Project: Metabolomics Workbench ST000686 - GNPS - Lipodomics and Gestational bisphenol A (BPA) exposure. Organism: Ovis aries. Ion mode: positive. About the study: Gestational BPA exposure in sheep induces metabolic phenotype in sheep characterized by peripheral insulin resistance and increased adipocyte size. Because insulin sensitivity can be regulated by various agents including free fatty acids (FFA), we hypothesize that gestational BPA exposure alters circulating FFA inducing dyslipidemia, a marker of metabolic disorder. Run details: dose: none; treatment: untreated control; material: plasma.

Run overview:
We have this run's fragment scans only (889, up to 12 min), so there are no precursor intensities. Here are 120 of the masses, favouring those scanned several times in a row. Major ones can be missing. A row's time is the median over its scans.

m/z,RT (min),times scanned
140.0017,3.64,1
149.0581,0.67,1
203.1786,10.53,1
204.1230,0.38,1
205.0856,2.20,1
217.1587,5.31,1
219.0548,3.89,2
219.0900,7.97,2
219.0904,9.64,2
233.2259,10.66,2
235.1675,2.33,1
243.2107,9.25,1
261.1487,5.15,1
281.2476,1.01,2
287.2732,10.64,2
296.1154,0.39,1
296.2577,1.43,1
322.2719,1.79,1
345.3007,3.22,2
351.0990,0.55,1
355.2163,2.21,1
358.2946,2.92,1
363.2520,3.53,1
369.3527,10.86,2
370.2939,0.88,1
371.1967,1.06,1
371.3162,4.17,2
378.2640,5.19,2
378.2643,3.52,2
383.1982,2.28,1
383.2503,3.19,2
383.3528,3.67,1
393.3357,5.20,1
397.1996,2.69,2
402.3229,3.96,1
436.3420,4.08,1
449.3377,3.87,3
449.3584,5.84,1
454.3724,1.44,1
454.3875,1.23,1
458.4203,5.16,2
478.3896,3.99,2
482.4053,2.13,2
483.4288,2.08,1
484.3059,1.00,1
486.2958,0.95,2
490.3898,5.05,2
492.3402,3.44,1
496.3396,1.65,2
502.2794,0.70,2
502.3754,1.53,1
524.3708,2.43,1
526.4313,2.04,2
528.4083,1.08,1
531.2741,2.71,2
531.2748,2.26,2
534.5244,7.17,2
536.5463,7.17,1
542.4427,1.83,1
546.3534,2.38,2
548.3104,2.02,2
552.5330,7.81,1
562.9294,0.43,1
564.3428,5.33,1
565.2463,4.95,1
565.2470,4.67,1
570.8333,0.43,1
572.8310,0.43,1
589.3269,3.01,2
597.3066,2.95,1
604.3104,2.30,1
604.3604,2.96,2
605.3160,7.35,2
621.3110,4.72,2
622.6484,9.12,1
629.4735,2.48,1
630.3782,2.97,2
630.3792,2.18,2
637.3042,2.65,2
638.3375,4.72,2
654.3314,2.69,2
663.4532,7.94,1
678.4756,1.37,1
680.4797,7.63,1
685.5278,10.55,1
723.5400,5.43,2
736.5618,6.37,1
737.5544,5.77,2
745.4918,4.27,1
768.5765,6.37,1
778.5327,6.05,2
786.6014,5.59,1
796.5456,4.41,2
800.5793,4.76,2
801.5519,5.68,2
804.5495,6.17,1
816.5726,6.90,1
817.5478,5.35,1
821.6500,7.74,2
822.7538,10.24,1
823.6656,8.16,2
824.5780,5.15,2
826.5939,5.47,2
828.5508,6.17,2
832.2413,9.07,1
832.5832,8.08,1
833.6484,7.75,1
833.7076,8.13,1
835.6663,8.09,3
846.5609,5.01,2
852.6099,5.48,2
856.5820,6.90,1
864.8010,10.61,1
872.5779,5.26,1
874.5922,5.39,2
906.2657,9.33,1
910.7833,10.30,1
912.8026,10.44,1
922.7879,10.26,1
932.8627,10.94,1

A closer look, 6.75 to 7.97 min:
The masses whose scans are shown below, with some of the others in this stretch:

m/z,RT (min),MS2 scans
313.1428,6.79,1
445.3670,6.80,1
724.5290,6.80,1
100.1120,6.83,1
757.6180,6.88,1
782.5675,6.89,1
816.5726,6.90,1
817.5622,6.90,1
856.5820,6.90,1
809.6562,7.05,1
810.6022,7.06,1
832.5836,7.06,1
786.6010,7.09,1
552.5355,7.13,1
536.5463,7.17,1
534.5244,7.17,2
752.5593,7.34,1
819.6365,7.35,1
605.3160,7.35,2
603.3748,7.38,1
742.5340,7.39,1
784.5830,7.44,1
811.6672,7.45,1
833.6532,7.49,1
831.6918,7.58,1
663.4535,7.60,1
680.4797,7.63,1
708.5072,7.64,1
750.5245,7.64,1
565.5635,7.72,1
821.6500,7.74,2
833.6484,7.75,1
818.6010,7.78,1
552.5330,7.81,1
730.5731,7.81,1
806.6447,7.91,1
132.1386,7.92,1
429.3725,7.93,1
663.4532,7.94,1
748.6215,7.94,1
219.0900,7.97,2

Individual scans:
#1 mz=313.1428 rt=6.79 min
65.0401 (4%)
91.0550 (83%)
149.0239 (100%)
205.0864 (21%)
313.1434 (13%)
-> [M+H]+ of C19H20O4: Benzyl butyl phthalate, CCCCOC(=O)c1ccccc1C(=O)OCc1ccccc1, or an isomer much like it. Likely class: Benzene and substituted derivatives.
Chance of each structure for C19H20O4 [M+H]+:
  Benzyl butyl phthalate, CCCCOC(=O)c1ccccc1C(=O)OCc1ccccc1, p=0.42
  none of these, p=0.58

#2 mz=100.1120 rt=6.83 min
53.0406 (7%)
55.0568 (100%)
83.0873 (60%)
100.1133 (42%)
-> Best ion formula, uncertain: C6H14N+. The call may need more than this one scan.

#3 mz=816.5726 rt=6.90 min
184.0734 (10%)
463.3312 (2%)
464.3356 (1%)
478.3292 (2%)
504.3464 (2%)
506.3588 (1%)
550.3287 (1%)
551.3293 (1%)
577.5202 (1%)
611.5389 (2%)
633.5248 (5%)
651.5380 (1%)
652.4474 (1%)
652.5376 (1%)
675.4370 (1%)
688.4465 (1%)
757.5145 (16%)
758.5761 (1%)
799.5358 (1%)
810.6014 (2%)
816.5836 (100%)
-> Best ion formula, uncertain: C44H83NO10P+. The call may need more than this one scan.

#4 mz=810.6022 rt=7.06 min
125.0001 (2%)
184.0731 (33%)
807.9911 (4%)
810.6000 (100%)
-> phosphatidylcholine; PC 38:4; C46H84NO8P; [M+H]+.

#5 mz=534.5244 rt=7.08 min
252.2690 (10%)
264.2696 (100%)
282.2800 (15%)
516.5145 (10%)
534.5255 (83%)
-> Assigned product ions: 282.2800 C18H36NO+, 264.2696 C18H34N+. Composition C35H68NO2+; not identified further. Likely class: Sphingolipids.

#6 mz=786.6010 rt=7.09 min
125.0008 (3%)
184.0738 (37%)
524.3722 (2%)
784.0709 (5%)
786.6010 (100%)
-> Assigned ions: 524.3722 C26H55NO7P+, 184.0738 C5H15NO4P+, 125.0008 C2H6O4P+. Lipid: PC 36:2 (C44H84NO8P, [M+H]+). Sum composition; the individual chains are not resolved.

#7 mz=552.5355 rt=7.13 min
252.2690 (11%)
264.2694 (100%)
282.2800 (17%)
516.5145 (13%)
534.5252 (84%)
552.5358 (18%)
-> [M+H]+ of Cer 18:1;O2/17:0, C35H69NO3 (rule-based lipid annotation).

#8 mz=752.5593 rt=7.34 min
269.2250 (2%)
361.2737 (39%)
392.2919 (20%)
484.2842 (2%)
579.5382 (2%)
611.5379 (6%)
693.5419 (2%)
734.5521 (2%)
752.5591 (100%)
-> [M+H]+ of PE O-38:5, C43H78NO7P.

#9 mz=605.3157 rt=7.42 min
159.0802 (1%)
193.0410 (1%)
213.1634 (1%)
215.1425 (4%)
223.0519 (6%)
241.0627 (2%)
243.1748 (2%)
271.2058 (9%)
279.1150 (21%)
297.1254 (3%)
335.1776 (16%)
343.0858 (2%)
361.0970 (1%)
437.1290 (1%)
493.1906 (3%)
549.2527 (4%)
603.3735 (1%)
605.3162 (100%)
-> Assigned product ions: 335.1776 C19H28O3P+, 279.1150 C15H20O3P+. [M+H]+ of C33H50O6P2. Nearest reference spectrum Bis (2,4-di-tert-butylphenyl) pentaerythritol diphosphite, CC(C)(C)c1cc(C(C)(C)C)ccc1OP1OCC2(CO1)COP(Oc1ccc(C(C)(C)C)cc1C(C)(C)C)OC2; the fit is partial, so an isomer is as likely.

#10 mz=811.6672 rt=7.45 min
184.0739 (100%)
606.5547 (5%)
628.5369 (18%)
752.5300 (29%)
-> [M+H]+ of SM 42:3;O2, C47H91N2O6P.

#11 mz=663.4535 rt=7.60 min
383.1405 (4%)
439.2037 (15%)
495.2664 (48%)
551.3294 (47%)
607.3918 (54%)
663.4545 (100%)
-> Fragment formulas: 607.3918 C38H56O4P+, 551.3294 C34H48O4P+, 495.2664 C30H40O4P+, 439.2037 C26H32O4P+, 383.1405 C22H24O4P+. [M+H]+ of Tris(2,4-di-tert-butylphenyl)phosphate (C42H63O4P); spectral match. CC(C)(C)c1cc(C(C)(C)C)ccc1OP(=O)(Oc1ccc(C(C)(C)C)cc1C(C)(C)C)Oc1ccc(C(C)(C)C)cc1C(C)(C)C. Belongs to Organic acids and derivatives > Organic phosphoric acids and derivatives.

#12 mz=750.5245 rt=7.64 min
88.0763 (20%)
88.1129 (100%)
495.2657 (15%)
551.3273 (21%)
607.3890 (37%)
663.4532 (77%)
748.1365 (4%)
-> By mass alone: 88.1129 C5H14N+, 88.0763 C4H10NO+. No formula scored well. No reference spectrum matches.

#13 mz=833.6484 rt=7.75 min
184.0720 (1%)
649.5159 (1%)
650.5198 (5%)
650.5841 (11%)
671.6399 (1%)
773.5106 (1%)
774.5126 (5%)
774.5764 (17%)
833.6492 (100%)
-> [M+Na]+ of SM 42:3;O2, C47H91N2O6P.

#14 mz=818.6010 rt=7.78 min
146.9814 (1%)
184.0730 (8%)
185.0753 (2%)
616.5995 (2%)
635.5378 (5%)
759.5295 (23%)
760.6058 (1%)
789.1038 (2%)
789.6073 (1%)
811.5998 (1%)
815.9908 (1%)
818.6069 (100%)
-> Neutral losses: C3H9N to 759.5295. C46H86NNaO7P+; most likely C46H86NO7P as [M+Na]+. No structure assigned. Likely class: Glycerophospholipids.

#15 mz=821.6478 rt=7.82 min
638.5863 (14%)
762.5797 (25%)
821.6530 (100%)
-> C46H91N2NaO6P+; most likely C46H91N2O6P as [M+Na]+. No structure assigned. Likely class: Sphingolipids.

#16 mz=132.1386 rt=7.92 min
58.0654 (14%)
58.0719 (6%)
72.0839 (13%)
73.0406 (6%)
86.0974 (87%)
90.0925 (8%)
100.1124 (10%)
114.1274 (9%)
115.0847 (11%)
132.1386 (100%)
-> Peaks explained: 114.1274 C7H16N+, 100.1124 C6H14N+, 86.0974 C5H12N+, 58.0654 C3H8N+. C7H18NO+; most likely C7H17NO as [M+H]+. No structure assigned. Likely class: Organonitrogen compounds.

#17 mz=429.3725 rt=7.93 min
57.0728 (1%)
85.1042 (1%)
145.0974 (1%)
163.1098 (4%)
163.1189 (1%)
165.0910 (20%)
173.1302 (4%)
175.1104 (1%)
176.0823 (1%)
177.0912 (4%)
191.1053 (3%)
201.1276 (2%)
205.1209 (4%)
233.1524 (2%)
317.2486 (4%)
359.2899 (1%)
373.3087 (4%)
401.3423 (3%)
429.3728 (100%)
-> Composition C29H49O2+; not identified further.

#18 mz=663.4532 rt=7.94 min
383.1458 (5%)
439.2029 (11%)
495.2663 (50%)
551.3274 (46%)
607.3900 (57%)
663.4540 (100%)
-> Level 2: Tris(2,4-di-tert-butylphenyl)phosphate | C42H63O4P | [M+H]+ | CC(C)(C)c1ccc(OP(=O)(Oc2ccc(C(C)(C)C)cc2C(C)(C)C)Oc2ccc(C(C)(C)C)cc2C(C)(C)C)c(C(C)(C)C)c1. Belongs to Organic phosphoric acids and derivatives.

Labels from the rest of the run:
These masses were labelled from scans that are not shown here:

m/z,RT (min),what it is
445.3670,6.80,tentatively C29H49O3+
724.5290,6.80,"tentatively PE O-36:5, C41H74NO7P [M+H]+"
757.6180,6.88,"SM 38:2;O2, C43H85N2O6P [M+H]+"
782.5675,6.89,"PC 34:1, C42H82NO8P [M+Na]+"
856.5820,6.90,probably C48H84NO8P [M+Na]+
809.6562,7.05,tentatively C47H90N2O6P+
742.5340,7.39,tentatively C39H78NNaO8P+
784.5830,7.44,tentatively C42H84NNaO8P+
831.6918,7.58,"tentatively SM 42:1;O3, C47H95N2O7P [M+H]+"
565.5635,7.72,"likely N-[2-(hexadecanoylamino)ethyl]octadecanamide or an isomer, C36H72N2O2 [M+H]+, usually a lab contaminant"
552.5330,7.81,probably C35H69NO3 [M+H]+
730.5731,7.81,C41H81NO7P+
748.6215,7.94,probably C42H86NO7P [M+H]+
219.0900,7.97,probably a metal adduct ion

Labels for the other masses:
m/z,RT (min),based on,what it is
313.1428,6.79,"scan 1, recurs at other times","Benzyl butyl phthalate or an isomer, C19H20O4 [M+H]+, usually a lab contaminant (perhaps background, or a peak's tail)"
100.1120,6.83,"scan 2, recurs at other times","tentatively C6H14N+ (perhaps background, or a peak's tail)"
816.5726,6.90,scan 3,tentatively C44H83NO10P+
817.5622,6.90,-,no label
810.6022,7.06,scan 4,"PC 38:4, C46H84NO8P [M+H]+"
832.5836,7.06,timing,probably [M+Na]+ of the molecule that gives 810.6022 (PC 38:4)
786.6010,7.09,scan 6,"PC 36:2, C44H84NO8P [M+H]+"
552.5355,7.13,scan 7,"Cer 18:1;O2/17:0, C35H69NO3 [M+H]+"
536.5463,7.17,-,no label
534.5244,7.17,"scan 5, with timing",probably [M+H-H2O]+ of the molecule that gives 552.5355 (Cer 18:1;O2/17:0)
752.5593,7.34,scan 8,"PE O-38:5, C43H78NO7P [M+H]+"
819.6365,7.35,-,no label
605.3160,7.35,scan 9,"tentatively Bis (2,4-di-tert-butylphenyl) pentaerythritol diphosphite or an isomer, C33H50O6P2 [M+H]+, usually a lab contaminant"
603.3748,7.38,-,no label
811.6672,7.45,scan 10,"SM 42:3;O2, C47H91N2O6P [M+H]+"
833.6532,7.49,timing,probably [M+Na]+ of the molecule that gives 811.6672 (SM 42:3;O2)
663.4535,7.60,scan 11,"putatively Tris(2,4-di-tert-butylphenyl)phosphate, C42H63O4P [M+H]+, usually a lab contaminant"
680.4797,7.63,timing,"probably [M+NH4]+ of the molecule that gives 663.4535 (putatively Tris(2,4-di-tert-butylphenyl)phosphate), usually a lab contaminant"
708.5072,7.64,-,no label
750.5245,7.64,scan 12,no label
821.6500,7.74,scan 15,probably C46H91N2O6P [M+Na]+
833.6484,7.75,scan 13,"SM 42:3;O2, C47H91N2O6P [M+Na]+"
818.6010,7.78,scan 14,probably C46H86NO7P [M+Na]+
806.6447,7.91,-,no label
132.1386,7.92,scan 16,probably C7H17NO [M+H]+
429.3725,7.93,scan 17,C29H49O2+
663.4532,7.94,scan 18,"putatively Tris(2,4-di-tert-butylphenyl)phosphate, C42H63O4P [M+H]+, usually a lab contaminant"

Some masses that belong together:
- At 7.06 min, 2 masses probably come from one molecule, PC 38:4 (C46H84NO8P): 810.6022 [M+H]+ and 832.5836 [M+Na]+.
- At 7.13 min, 2 masses probably come from one molecule, Cer 18:1;O2/17:0 (C35H69NO3): 552.5355 [M+H]+ and 534.5244 [M+H-H2O]+.
- At 7.45 min, 2 masses probably come from one molecule, SM 42:3;O2 (C47H91N2O6P): 811.6672 [M+H]+ and 833.6532 [M+Na]+.
- At 7.60 min, 2 masses probably come from one molecule, putatively Tris(2,4-di-tert-butylphenyl)phosphate (C42H63O4P), usually a lab contaminant: 663.4535 [M+H]+ and 680.4797 [M+NH4]+.